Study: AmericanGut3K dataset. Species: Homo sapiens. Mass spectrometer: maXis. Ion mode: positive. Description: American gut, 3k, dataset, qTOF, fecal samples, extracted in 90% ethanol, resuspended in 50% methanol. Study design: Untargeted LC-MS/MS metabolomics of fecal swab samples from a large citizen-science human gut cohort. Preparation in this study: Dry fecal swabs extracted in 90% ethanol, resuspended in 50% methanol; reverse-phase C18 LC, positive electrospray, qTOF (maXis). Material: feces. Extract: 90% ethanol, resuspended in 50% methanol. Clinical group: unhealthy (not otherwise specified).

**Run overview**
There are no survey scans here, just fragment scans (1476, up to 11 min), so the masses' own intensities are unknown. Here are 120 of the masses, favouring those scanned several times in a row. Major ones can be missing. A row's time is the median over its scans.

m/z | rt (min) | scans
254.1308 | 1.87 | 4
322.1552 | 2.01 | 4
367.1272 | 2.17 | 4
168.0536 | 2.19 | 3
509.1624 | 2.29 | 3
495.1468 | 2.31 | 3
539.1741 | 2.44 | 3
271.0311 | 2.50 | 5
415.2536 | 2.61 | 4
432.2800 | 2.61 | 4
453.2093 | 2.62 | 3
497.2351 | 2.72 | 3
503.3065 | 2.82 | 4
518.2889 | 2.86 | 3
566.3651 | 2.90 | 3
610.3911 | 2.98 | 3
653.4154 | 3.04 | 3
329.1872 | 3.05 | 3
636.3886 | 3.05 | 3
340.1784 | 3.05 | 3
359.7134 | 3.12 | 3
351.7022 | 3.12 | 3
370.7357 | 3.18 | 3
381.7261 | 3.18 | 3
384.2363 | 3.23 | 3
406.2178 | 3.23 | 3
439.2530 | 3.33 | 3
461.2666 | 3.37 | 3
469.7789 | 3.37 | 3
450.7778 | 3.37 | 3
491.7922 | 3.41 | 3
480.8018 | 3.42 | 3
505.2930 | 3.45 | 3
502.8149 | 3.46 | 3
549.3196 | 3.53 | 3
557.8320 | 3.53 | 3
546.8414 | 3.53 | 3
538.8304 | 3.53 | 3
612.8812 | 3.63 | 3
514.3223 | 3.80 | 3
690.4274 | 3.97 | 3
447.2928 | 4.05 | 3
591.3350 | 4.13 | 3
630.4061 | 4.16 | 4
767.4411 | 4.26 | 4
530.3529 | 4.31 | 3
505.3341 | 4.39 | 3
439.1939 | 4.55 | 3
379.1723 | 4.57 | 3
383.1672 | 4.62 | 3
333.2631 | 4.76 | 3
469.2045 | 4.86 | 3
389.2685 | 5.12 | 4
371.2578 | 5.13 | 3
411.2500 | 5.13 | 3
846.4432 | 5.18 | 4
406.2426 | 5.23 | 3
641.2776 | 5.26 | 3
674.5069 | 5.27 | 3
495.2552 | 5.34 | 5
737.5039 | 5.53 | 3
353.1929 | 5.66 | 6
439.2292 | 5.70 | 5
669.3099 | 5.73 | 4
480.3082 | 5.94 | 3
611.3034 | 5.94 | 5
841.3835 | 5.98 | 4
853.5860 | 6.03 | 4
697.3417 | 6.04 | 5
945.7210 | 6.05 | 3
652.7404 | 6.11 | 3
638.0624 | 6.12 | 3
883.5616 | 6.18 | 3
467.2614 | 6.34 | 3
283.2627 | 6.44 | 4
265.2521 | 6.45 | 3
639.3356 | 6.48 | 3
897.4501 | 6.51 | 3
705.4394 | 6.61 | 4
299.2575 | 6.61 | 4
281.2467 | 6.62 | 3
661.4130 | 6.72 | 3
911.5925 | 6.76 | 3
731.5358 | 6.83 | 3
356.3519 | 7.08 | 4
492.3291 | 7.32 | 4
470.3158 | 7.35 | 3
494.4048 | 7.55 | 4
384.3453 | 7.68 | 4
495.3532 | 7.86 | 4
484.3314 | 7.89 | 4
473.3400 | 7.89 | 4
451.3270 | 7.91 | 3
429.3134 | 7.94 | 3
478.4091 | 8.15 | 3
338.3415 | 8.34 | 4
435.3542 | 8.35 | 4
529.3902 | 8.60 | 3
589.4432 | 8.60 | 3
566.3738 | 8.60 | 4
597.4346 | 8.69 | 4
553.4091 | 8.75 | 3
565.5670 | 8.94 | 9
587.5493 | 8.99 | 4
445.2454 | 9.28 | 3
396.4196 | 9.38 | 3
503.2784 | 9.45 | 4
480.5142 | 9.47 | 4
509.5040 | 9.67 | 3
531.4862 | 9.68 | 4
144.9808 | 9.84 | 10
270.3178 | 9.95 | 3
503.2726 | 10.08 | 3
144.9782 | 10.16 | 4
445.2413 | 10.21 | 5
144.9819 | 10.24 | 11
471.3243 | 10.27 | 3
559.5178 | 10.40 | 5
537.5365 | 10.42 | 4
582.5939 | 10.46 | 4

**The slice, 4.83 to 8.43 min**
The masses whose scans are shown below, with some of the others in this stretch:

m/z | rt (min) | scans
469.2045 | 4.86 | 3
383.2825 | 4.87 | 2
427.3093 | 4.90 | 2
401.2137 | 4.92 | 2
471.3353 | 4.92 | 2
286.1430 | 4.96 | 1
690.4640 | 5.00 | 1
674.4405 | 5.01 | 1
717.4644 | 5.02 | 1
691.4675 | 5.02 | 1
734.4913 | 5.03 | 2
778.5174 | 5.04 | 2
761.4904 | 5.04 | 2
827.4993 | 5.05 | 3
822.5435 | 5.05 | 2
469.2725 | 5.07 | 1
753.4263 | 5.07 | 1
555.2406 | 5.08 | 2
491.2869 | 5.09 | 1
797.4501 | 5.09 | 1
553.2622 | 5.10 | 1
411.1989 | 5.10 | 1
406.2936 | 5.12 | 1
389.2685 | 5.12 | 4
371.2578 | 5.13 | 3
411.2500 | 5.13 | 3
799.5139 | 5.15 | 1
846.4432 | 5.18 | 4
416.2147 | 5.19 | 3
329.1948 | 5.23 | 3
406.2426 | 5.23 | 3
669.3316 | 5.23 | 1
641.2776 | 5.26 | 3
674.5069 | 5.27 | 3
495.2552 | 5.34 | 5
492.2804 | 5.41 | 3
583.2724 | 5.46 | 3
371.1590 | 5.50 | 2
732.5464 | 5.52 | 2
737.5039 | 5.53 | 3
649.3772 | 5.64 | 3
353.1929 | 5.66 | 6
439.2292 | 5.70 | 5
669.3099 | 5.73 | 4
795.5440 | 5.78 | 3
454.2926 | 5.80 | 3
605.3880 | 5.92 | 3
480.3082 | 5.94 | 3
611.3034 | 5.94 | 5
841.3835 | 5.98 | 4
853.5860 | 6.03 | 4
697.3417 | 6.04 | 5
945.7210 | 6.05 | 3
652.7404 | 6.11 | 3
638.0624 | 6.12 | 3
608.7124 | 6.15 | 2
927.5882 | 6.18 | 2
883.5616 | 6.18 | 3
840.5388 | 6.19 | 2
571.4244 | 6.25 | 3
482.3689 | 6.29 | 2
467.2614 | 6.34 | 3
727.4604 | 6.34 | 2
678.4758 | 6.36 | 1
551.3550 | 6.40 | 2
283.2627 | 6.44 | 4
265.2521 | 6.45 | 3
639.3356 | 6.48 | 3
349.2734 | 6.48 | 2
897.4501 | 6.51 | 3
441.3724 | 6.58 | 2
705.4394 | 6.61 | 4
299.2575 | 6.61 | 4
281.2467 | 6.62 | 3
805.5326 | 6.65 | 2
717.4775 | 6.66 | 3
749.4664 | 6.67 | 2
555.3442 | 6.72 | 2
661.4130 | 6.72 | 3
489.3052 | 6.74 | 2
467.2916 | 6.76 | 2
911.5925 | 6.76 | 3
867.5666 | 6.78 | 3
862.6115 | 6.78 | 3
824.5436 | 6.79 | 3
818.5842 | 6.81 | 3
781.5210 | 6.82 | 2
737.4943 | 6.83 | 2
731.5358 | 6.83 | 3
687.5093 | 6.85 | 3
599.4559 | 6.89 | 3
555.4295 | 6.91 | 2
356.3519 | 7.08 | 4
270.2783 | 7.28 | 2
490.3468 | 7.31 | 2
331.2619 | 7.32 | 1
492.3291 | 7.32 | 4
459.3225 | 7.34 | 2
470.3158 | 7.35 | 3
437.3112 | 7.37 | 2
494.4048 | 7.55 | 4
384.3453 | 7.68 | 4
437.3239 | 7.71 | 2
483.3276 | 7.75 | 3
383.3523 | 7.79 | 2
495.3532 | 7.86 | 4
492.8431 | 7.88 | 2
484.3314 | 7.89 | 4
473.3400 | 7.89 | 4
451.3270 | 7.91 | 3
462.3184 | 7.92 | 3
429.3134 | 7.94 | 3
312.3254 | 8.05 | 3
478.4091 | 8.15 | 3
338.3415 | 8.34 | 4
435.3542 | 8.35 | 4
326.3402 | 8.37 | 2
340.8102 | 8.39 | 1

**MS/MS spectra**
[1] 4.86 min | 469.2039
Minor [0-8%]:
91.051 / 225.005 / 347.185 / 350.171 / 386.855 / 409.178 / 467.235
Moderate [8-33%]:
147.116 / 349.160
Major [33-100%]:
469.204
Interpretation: Ion formula probably C21H34NaO10+.

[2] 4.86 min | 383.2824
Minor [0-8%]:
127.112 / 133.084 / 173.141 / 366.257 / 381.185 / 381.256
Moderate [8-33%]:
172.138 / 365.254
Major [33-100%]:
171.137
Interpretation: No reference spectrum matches. Candidate ion formulas, none certain: C23H35N4O+ 0.23; C20H39N4OS+ 0.10.

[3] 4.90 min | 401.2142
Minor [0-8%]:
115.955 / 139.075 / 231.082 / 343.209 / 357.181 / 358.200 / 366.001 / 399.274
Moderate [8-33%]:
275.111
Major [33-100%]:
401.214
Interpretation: C18H34NaO8+; most likely C18H34O8 as [M+Na]+. No structure assigned. Likely class: Carboxylic acids and derivatives. This scan alone may not settle the call.
Assigned peaks:
- 139.075 C8H11O2+
- 401.214 C18H34NaO8+ (precursor)
Chance of each structure for C18H34O8 [M+Na]+:
- CCCCCCCC(=O)OCCOCCOCCOCCOCC(=O)O (0.41)
- CCCCC(CC)C(=O)OCCOCCOCCOCCOCC(=O)O (0.17)
- other (0.42)

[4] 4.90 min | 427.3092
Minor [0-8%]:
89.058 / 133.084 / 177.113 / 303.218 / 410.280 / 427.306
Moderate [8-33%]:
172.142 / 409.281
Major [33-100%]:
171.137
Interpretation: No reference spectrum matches. Candidate ion formulas, none certain: C22H43N4O2S+ 0.32; C25H39N4O2+ 0.19.

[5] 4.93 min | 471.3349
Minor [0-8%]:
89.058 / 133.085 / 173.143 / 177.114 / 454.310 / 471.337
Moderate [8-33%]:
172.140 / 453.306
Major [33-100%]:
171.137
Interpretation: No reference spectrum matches. Candidate ion formulas, none certain: C27H43N4O3+ 0.13.

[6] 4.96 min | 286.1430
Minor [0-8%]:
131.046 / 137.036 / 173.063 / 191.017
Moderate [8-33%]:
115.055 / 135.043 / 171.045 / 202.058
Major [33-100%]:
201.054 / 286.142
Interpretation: Composition C17H20NO3+; not identified further. Likely class: Benzodioxoles. This scan alone may not settle the call.
Assigned peaks:
- 115.055 C9H7+
- 201.054 C12H9O3+ (loss of C5H11N)
- 286.142 C17H20NO3+ (precursor)

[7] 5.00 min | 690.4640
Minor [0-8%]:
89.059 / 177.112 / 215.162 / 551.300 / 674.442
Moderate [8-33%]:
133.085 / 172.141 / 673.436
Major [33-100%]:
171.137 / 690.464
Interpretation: Likely CCCCCCCC(=O)OCCOCCOCCOCCOCCOCCOCCOCCOCCOCCOCCOCCO (C32H64O14, [M+NH4]+). Likely class: Fatty Acyls.
Assigned peaks:
- 89.059 C4H9O2+ (piece *CCOCCO)
- 133.085 C6H13O3+ (piece *CCOCCOCCO)
- 171.137 C10H19O2+ (piece *CCOC(=O)CCCCCCC)
- 673.436 C32H65O14+ (loss of NH3)
- 690.464 C32H68NO14+ (precursor)
Chance of each structure for C32H64O14 [M+NH4]+:
- CCCCCCCC(=O)OCCOCCOCCOCCOCCOCCOCCOCCOCCOCCOCCOCCO (0.78)
- other (0.22)

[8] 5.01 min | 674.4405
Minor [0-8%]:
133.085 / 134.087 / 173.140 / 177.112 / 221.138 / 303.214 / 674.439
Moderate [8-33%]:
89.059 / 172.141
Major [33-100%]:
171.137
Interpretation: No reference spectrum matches. Candidate ion formulas, none certain: C42H60NO6+ 0.10. By mass alone: 89.059 C4H9O2+.

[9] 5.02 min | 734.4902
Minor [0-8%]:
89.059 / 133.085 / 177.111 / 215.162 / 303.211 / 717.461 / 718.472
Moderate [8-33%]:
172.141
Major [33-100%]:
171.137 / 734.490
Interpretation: Likely CCCCCCCC(=O)OCCOCCOCCOCCOCCOCCOCCOCCOCCOCCOCCOCCOCCO (C34H68O15, [M+NH4]+). Likely class: Fatty Acyls.
Assigned peaks:
- 89.059 C4H9O2+ (piece *CCOCCO)
- 133.085 C6H13O3+ (piece *CCOCCOCCO)
- 171.137 C10H19O2+ (piece *CCOC(=O)CCCCCCC)
- 177.111 C8H17O4+ (piece *CCOCCOCCOCCO)
- 717.461 C34H69O15+ (loss of NH3)
- 734.490 C34H72NO15+ (precursor)
Chance of each structure for C34H68O15 [M+NH4]+:
- CCCCCCCC(=O)OCCOCCOCCOCCOCCOCCOCCOCCOCCOCCOCCOCCOCCO (0.74)
- CCCCC(CC)C(=O)OCCOCCOCCOCCOCCOCCOCCOCCOCCOCCOCCOCCOCCO (0.04)
- other (0.22)

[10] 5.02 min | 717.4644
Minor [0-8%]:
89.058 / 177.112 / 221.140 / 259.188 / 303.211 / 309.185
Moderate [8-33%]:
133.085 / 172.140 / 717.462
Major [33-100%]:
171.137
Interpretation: Elutes with scan 9, and together they fit one molecule, C34H68O15, as [M+NH4]+ there and [M+H]+ here. Likely CCCCCCCC(=O)OCCOCCOCCOCCOCCOCCOCCOCCOCCOCCOCCOCCOCCO (C34H68O15, [M+H]+). Likely class: Fatty Acyls.
Assigned peaks:
- 133.085 C6H13O3+ (piece *CCOCCOCCO)
- 171.137 C10H19O2+ (piece *CCOC(=O)CCCCCCC)
- 177.112 C8H17O4+ (piece *CCOCCOCCOCCO)
- 717.462 C34H69O15+ (precursor)
Chance of each structure for C34H68O15 [M+H]+:
- CCCCCCCC(=O)OCCOCCOCCOCCOCCOCCOCCOCCOCCOCCOCCOCCOCCO (0.75)
- other (0.25)

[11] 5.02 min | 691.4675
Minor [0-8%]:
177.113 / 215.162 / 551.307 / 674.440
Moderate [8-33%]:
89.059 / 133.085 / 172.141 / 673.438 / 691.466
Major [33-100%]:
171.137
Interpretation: Likely CCCCCCCC(=O)OCCOCCOCCOCCOCCOCCOCCOCCOCCOCCOCCOCCO (C32H64O14, [M+NH4]+). Likely class: Fatty Acyls. What was isolated is the M+1 isotope of that ion.

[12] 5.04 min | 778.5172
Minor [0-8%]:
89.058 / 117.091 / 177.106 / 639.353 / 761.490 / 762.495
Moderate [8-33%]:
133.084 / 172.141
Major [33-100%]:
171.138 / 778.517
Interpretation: Likely CCCCCCCC(=O)OCCOCCOCCOCCOCCOCCOCCOCCOCCOCCOCCOCCOCCOCCO (C36H72O16, [M+NH4]+). Likely class: Fatty Acyls.
Assigned peaks:
- 171.138 C10H19O2+ (piece *CCOC(=O)CCCCCCC)
- 761.490 C36H73O16+ (loss of NH3)
- 778.517 C36H76NO16+ (precursor)
Chance of each structure for C36H72O16 [M+NH4]+:
- CCCCCCCC(=O)OCCOCCOCCOCCOCCOCCOCCOCCOCCOCCOCCOCCOCCOCCO (0.72)
- CCCCC(CC)C(=O)OCCOCCOCCOCCOCCOCCOCCOCCOCCOCCOCCOCCOCCOCCO (0.04)
- other (0.24)

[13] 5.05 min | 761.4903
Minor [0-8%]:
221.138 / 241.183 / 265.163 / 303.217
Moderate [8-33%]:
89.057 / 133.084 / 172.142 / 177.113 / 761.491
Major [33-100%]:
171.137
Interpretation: Appears at about the same time as scan 12, and together they fit one molecule, C36H72O16, as [M+NH4]+ there and [M+H]+ here. That would make the ion C36H73O16+.
Assigned peaks:
- 171.137 C10H19O2+
- 221.138 C10H21O5+
- 265.163 C12H25O6+
- 303.217 C16H31O5+
- 761.491 C36H73O16+ (precursor)
Chance of each structure for C36H72O16 [M+H]+:
- CCCCC(CC)C(=O)OCCOCCOCCOCCOCCOCCOCCOCCOCCOCCOCCOCCOCCOCCO (0.15)
- CCCCCCCC(=O)OCCOCCOCCOCCOCCOCCOCCOCCOCCOCCOCCOCCOCCOCCO (0.08)
- other (0.77)

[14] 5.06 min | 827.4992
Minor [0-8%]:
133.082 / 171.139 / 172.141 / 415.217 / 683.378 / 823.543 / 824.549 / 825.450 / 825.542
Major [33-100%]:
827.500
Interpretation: Ion formula probably C38H76NaO17+. Another ion of the same compound would help confirm this.

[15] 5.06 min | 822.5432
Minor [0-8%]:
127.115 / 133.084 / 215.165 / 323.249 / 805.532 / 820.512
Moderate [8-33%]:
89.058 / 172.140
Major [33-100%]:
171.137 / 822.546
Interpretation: Ion formula probably C38H80NO17+. Another ion of the same compound would help confirm this.
Assigned peaks:
- 171.137 C10H19O2+
- 822.546 C38H80NO17+ (precursor)

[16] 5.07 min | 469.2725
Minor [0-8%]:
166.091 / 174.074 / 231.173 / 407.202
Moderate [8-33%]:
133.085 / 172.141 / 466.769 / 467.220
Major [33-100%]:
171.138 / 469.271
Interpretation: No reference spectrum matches. No formula scored well. By mass alone: 171.138 C10H19O2+.

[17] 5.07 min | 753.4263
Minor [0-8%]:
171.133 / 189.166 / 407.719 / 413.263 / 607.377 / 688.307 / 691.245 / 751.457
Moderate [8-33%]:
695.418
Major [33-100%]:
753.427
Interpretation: Composition C34H66NaO16+; not identified further. Another ion of the same compound would help confirm this.

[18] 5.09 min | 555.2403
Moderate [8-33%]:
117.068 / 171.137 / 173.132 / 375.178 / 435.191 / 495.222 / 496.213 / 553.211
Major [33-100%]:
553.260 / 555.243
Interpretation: Ion formula probably C25H40NaO12+. This scan alone may not settle the call.

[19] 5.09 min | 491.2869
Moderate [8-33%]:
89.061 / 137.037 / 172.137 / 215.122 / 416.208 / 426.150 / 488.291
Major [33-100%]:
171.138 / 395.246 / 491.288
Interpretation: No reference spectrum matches. No formula scored well.

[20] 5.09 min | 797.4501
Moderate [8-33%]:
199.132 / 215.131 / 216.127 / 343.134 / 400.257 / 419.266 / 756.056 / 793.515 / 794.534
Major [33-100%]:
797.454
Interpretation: Composition C36H70NaO17+; not identified further. Another ion of the same compound would help confirm this.

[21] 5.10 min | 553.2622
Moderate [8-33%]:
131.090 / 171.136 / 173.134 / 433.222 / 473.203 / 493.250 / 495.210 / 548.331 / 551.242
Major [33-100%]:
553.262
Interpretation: Ion formula probably C26H42NaO11+. This scan alone may not settle the call.

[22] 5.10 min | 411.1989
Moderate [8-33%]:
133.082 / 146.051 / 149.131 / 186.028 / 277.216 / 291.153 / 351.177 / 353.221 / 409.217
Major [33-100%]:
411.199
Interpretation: Ion formula probably C19H32NaO8+.

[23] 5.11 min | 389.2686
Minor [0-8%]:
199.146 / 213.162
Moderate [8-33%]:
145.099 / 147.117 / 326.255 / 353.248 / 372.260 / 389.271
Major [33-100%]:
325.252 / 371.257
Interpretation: Composition C24H37O4+; not identified further. Likely class: Steroids and steroid derivatives.
Assigned peaks:
- 147.117 C11H15+
- 213.162 C16H21+
- 325.252 C23H33O+ (loss of CH2O2 + H2O)
- 353.248 C24H33O2+ (loss of 2 H2O)
- 371.257 C24H35O3+ (loss of H2O)
- 389.271 C24H37O4+ (precursor)

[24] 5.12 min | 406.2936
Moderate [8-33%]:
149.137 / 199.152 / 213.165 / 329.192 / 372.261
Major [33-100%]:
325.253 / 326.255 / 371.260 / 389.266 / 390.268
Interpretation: Composition C24H40NO4+; not identified further. This scan alone may not settle the call.

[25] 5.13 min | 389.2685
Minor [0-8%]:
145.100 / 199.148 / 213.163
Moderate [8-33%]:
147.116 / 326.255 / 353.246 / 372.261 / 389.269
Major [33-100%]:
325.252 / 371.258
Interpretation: Composition C24H37O4+; not identified further. Likely class: Steroids and steroid derivatives.
Assigned peaks:
- 145.100 C11H13+
- 147.116 C11H15+
- 199.148 C15H19+
- 213.163 C16H21+
- 325.252 C23H33O+ (loss of CH2O2 + H2O)
- 353.246 C24H33O2+ (loss of 2 H2O)
- 371.258 C24H35O3+ (loss of H2O)
- 389.269 C24H37O4+ (precursor)

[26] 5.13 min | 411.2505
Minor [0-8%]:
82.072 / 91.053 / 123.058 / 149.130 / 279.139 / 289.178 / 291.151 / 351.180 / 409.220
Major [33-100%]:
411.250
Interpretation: Ion formula probably C24H36NaO4+. This scan alone may not settle the call.

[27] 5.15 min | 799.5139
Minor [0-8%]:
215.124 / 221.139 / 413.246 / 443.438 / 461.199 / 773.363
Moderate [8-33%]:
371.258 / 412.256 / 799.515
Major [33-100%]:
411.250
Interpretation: Ion formula probably C48H72NaO8+.
Assigned peaks:
- 215.124 C9H20NaO4+
- 371.258 C24H35O3+
- 799.515 C48H72NaO8+ (precursor)

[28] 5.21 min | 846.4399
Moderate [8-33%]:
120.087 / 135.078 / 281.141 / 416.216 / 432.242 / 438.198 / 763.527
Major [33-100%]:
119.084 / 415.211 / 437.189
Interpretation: Ion formula probably C48H64NO12+. Another ion of the same compound would help confirm this.
Assigned peaks:
- 119.084 C9H11+
- 415.211 C24H31O6+
- 432.242 C17H38NO11+
- 437.189 C33H25O+
- 438.198 C18H32NO11+

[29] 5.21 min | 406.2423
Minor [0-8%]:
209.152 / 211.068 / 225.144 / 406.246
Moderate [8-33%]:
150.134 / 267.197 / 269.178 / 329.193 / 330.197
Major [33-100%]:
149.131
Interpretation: Ion formula probably C19H36NO8+. This scan alone may not settle the call. Much of the strong signal is not assigned to this ion.

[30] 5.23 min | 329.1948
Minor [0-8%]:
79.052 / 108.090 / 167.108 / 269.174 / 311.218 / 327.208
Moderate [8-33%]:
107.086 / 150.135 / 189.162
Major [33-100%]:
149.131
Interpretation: Composition C17H29O6+; not identified further. This scan alone may not settle the call.

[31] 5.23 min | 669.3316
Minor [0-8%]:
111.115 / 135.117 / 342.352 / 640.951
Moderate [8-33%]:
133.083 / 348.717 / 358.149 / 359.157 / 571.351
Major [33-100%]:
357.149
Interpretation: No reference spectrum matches. No formula scored well. Neutral losses: H3PO4 to 571.351. By mass alone: 135.117 C10H15+.

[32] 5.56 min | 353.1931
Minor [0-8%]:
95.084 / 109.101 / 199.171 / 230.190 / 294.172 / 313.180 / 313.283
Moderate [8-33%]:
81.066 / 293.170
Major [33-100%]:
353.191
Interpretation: Composition C17H30NaO6+; not identified further.
Assigned peaks:
- 109.101 C8H13+
- 293.170 C15H26NaO4+ (loss of C2H4O2)
- 353.191 C17H30NaO6+ (precursor)

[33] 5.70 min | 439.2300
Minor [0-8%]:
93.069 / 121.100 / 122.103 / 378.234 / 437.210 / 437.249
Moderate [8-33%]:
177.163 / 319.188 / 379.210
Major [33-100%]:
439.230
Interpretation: C21H36NaO8+; most likely C21H36O8 as [M+Na]+. No structure assigned. Likely class: Carboxylic acids and derivatives.
Assigned peaks:
- 93.069 C7H9+
- 177.163 C13H21+
- 439.230 C21H36NaO8+ (precursor)

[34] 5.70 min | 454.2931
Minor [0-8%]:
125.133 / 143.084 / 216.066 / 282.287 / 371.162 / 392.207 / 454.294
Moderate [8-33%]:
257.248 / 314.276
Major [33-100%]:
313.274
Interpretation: lysophosphatidylethanolamine; LPE 16:0; C21H44NO7P; [M+H]+. The spectrum gives chain length, not branching or attachment site.
Assigned peaks:
- 257.248 C16H33O2+
- 313.274 C19H37O3+
- 454.294 C21H45NO7P+ (precursor)

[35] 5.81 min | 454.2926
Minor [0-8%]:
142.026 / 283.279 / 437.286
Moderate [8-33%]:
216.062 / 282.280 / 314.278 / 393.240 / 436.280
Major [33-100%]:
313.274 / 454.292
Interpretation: Level 3: LPE 16:0 | C21H44NO7P | [M+H]+.
Assigned peaks:
- 216.062 C5H15NO6P+
- 282.280 C18H36NO+
- 313.274 C19H37O3+
- 393.240 C19H38O6P+ (loss of C2H7NO)
- 436.280 C21H43NO6P+ (loss of H2O)
- 454.292 C21H45NO7P+ (precursor)

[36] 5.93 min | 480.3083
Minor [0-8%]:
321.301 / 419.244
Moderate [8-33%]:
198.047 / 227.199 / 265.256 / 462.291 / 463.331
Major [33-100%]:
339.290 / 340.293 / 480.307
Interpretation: Level 3: LPE 18:1 | C23H46NO7P | [M+H]+.
Assigned peaks:
- 227.199 C14H27O2+
- 339.290 C21H39O3+
- 480.307 C23H47NO7P+ (precursor)

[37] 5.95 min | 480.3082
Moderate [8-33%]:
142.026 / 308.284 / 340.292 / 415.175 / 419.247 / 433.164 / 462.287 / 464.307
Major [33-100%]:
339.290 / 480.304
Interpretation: Lipid: LPE 18:1 (C23H46NO7P, [M+H]+).
Assigned peaks:
- 142.026 C2H9NO4P+
- 339.290 C21H39O3+
- 480.304 C23H47NO7P+ (precursor)

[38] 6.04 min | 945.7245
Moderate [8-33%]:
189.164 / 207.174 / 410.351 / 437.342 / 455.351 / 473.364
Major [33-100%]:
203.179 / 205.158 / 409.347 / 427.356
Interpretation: Composition C60H97O8+; not identified further. Likely class: Prenol lipids.
Assigned peaks:
- 189.164 C14H21+
- 203.179 C15H23+
- 205.158 C14H21O+
- 207.174 C14H23O+
- 409.347 C29H45O+
- 427.356 C29H47O2+
- 437.342 C30H45O2+
- 455.351 C30H47O3+
- 473.364 C30H49O4+

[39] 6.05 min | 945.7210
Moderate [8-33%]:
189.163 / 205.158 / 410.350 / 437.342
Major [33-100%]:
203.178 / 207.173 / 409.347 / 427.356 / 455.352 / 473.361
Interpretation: Composition C60H97O8+; not identified further. Likely class: Prenol lipids.
Assigned peaks:
- 189.163 C14H21+
- 203.178 C15H23+
- 205.158 C14H21O+
- 207.173 C14H23O+
- 409.347 C29H45O+
- 427.356 C29H47O2+
- 437.342 C30H45O2+
- 455.352 C30H47O3+
- 473.361 C30H49O4+

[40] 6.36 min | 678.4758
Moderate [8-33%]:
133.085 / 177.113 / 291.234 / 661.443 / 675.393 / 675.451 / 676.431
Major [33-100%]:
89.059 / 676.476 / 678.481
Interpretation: Ion formula probably C35H68NO11+. This scan alone may not settle the call.

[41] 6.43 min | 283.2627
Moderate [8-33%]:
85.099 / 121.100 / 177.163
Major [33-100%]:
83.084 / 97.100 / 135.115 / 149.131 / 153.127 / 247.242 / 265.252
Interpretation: Composition C18H35O2+; not identified further.
Assigned peaks:
- 83.084 C6H11+
- 97.100 C7H13+
- 121.100 C9H13+
- 149.131 C11H17+
- 153.127 C10H17O+
- 247.242 C18H31+ (loss of 2 H2O)
- 265.252 C18H33O+ (loss of H2O)

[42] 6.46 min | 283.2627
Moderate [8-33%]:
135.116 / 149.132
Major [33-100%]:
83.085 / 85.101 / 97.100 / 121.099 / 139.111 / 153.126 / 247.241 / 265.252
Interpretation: Composition C18H35O2+; not identified further.
Assigned peaks:
- 83.085 C6H11+
- 85.101 C6H13+
- 97.100 C7H13+
- 135.116 C10H15+
- 139.111 C9H15O+
- 149.132 C11H17+
- 153.126 C10H17O+
- 247.241 C18H31+ (loss of 2 H2O)
- 265.252 C18H33O+ (loss of H2O)

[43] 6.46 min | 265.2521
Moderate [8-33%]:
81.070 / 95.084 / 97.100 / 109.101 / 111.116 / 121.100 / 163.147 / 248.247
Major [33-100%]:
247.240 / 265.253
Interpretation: Composition C18H33O+; not identified further.
Assigned peaks:
- 81.070 C6H9+
- 95.084 C7H11+
- 97.100 C7H13+
- 109.101 C8H13+
- 111.116 C8H15+
- 121.100 C9H13+
- 163.147 C12H19+
- 247.240 C18H31+ (loss of H2O)
- 265.253 C18H33O+ (precursor)

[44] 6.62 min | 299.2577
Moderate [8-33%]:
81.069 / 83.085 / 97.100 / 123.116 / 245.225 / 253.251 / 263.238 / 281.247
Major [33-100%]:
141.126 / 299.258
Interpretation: Composition C18H35O3+; not identified further. Likely class: Fatty Acyls.
Assigned peaks:
- 83.085 C6H11+
- 123.116 C9H15+
- 141.126 C9H17O+
- 245.225 C18H29+ (loss of 3 H2O)
- 253.251 C17H33O+ (loss of CH2O2)
- 263.238 C18H31O+ (loss of 2 H2O)
- 281.247 C18H33O2+ (loss of H2O)
- 299.258 C18H35O3+ (precursor)

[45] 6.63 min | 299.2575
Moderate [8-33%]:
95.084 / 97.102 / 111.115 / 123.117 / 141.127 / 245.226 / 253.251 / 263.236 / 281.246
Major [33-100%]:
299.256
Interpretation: Composition C18H35O3+; not identified further.
Assigned peaks:
- 95.084 C7H11+
- 97.102 C7H13+
- 123.117 C9H15+
- 141.127 C9H17O+
- 245.226 C18H29+ (loss of 3 H2O)
- 253.251 C17H33O+ (loss of CH2O2)
- 263.236 C18H31O+ (loss of 2 H2O)
- 281.246 C18H33O2+ (loss of H2O)
- 299.256 C18H35O3+ (precursor)

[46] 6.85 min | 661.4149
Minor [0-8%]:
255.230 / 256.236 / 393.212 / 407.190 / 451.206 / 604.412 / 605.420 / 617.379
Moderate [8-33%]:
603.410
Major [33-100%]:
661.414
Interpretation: C32H62NaO12+; most likely C32H62O12 as [M+Na]+. No structure assigned. Likely class: Carboxylic acids and derivatives.
Assigned peaks:
- 255.230 C16H31O2+
- 393.212 C18H33O9+
- 605.420 C30H62NaO10+ (loss of C2O2)
- 661.414 C32H62NaO12+ (precursor)
Chance of each structure for C32H62O12 [M+Na]+:
- CCCCCCCCCCCCCC(=O)OCCOCCOCCOCCOCCOCCOCCOCCOCC(=O)O (in silico) (0.23)
- other (0.77)

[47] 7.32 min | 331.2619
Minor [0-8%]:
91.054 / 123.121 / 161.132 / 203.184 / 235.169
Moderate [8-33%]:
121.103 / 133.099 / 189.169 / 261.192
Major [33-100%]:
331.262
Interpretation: Ion formula probably C22H35O2+.

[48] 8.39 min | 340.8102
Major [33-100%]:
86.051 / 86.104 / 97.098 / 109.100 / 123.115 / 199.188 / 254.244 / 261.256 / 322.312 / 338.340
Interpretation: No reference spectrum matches. No formula scored well.

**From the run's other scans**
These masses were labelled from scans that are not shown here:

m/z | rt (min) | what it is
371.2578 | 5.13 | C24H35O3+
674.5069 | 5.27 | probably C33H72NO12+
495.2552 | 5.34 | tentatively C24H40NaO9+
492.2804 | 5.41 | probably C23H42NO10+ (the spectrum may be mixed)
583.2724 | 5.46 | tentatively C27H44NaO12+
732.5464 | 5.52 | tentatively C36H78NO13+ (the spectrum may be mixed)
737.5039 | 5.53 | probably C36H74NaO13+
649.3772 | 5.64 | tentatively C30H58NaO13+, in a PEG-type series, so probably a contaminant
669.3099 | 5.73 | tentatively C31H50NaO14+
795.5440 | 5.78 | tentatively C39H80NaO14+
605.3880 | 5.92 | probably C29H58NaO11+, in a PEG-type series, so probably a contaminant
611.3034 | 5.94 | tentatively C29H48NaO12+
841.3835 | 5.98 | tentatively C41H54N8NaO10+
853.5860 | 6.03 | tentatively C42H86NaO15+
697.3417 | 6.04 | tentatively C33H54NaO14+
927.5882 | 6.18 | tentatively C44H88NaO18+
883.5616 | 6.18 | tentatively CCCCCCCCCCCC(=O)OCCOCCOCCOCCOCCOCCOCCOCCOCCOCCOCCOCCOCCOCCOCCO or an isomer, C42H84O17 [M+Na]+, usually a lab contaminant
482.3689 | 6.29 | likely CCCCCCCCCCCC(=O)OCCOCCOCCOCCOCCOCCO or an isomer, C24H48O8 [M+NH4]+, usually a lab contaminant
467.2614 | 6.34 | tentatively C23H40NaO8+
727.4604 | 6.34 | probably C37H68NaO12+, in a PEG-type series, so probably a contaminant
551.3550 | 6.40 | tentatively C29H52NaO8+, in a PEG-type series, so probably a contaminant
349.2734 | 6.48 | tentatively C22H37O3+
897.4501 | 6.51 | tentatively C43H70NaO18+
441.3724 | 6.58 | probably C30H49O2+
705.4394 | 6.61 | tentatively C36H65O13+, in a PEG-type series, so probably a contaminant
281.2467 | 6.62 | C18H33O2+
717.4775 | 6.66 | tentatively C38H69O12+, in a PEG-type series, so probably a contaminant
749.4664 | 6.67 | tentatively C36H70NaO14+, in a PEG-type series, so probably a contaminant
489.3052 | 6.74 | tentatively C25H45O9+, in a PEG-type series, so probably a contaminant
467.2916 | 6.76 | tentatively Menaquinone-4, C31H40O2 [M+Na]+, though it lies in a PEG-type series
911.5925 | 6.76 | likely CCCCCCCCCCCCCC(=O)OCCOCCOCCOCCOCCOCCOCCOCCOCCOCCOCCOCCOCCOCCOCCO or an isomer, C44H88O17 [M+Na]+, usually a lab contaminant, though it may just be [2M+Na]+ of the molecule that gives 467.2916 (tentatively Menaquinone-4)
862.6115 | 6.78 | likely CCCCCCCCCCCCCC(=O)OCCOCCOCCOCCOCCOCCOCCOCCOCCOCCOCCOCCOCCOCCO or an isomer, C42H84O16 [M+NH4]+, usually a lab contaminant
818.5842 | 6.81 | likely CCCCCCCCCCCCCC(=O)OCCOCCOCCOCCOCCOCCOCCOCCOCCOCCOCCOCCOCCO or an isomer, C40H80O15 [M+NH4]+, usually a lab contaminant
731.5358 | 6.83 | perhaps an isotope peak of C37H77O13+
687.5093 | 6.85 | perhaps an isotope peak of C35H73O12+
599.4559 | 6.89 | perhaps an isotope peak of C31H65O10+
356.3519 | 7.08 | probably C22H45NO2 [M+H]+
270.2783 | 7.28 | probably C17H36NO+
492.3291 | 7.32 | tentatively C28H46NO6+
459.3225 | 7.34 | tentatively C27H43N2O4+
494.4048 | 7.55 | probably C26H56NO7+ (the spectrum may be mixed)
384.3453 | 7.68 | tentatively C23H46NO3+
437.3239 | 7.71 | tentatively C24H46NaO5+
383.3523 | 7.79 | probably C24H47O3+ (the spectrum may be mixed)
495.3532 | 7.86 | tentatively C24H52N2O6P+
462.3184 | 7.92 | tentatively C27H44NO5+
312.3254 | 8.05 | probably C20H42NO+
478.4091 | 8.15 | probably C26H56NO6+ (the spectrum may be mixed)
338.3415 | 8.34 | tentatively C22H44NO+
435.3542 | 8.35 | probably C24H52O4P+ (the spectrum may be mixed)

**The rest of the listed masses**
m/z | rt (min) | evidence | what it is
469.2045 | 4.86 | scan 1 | tentatively C21H34NaO10+
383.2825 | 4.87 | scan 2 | unknown
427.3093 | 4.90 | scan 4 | unknown
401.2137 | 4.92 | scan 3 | probably C18H34O8 [M+Na]+
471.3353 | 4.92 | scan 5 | unknown
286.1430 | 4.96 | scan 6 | probably C17H20NO3+
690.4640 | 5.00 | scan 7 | likely CCCCCCCC(=O)OCCOCCOCCOCCOCCOCCOCCOCCOCCOCCOCCOCCO, C32H64O14 [M+NH4]+, usually a lab contaminant
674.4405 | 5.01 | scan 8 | unknown
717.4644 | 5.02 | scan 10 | likely CCCCCCCC(=O)OCCOCCOCCOCCOCCOCCOCCOCCOCCOCCOCCOCCOCCO, C34H68O15 [M+H]+, usually a lab contaminant
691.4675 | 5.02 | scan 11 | perhaps an isotope peak of C32H68NO14+
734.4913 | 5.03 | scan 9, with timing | probably [M+NH4]+ of the molecule that gives 717.4644 (C34H68O15), usually a lab contaminant
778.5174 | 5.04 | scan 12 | likely CCCCCCCC(=O)OCCOCCOCCOCCOCCOCCOCCOCCOCCOCCOCCOCCOCCOCCO, C36H72O16 [M+NH4]+, usually a lab contaminant
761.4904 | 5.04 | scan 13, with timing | probably [M+H]+ of the molecule that gives 778.5174 (C36H72O16), usually a lab contaminant
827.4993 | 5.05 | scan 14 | tentatively C38H76NaO17+
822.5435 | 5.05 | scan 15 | tentatively C38H80NO17+
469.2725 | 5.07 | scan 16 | unknown
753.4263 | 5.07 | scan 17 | probably C34H66NaO16+
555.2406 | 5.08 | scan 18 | tentatively C25H40NaO12+
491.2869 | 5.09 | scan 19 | unknown
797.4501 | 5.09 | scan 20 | probably C36H70NaO17+
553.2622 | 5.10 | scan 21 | tentatively C26H42NaO11+
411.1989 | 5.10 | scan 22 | tentatively C19H32NaO8+
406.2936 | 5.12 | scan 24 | probably C24H40NO4+
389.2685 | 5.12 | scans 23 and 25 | C24H37O4+
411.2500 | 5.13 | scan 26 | tentatively C24H36NaO4+
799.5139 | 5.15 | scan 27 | tentatively C48H72NaO8+
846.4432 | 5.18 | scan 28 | tentatively C48H64NO12+
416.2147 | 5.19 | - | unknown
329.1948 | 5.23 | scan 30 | probably C17H29O6+
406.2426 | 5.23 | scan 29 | tentatively C19H36NO8+ (the spectrum may be mixed)
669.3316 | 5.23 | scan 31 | unknown
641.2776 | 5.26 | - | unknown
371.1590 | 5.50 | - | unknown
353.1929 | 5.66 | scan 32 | C17H30NaO6+
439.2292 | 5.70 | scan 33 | probably C21H36O8 [M+Na]+
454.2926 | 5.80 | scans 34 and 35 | LPE 16:0, C21H44NO7P [M+H]+
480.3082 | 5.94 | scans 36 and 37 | LPE 18:1, C23H46NO7P [M+H]+
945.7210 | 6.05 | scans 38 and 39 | C60H97O8+
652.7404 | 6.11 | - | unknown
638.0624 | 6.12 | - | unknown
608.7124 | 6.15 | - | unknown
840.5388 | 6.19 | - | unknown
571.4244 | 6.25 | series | probably a PEG-type polymer or detergent, one of a series with steps of C2H4O
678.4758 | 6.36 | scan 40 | tentatively C35H68NO11+
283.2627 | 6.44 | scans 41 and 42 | C18H35O2+
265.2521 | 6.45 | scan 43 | C18H33O+
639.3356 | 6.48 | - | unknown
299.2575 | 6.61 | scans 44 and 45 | C18H35O3+
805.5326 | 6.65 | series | probably a PEG-type polymer or detergent, one of a series with steps of C2H4O
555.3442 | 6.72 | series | probably a PEG-type polymer or detergent, one of a series with steps of C2H4O
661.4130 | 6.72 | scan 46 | probably C32H62O12 [M+Na]+, in a PEG-type series, so probably a contaminant
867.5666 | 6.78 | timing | probably [M+Na]+ of the molecule that gives 862.6115 (C42H84O16), usually a lab contaminant
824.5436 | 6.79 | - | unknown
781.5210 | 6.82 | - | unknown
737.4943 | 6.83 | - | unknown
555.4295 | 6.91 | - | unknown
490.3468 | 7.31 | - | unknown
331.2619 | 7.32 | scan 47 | tentatively C22H35O2+
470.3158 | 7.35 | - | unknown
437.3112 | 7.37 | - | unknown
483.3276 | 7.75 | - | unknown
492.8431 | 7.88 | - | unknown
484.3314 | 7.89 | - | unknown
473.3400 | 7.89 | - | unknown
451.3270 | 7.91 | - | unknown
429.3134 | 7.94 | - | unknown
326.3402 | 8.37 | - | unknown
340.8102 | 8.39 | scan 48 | unknown

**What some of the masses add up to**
- At 5.02 min, 2 masses probably come from one molecule, likely CCCCCCCC(=O)OCCOCCOCCOCCOCCOCCOCCOCCOCCOCCOCCOCCOCCO (C34H68O15), usually a lab contaminant: 717.4644 [M+H]+ and 734.4913 [M+NH4]+.
- At 5.04 min, 2 masses probably come from one molecule, likely CCCCCCCC(=O)OCCOCCOCCOCCOCCOCCOCCOCCOCCOCCOCCOCCOCCOCCO (C36H72O16), usually a lab contaminant: 778.5174 [M+NH4]+ and 761.4904 [M+H]+.
- At 6.78 min, 2 masses probably come from one molecule, likely CCCCCCCCCCCCCC(=O)OCCOCCOCCOCCOCCOCCOCCOCCOCCOCCOCCOCCOCCOCCO or an isomer (C42H84O16), usually a lab contaminant: 862.6115 [M+NH4]+ and 867.5666 [M+Na]+.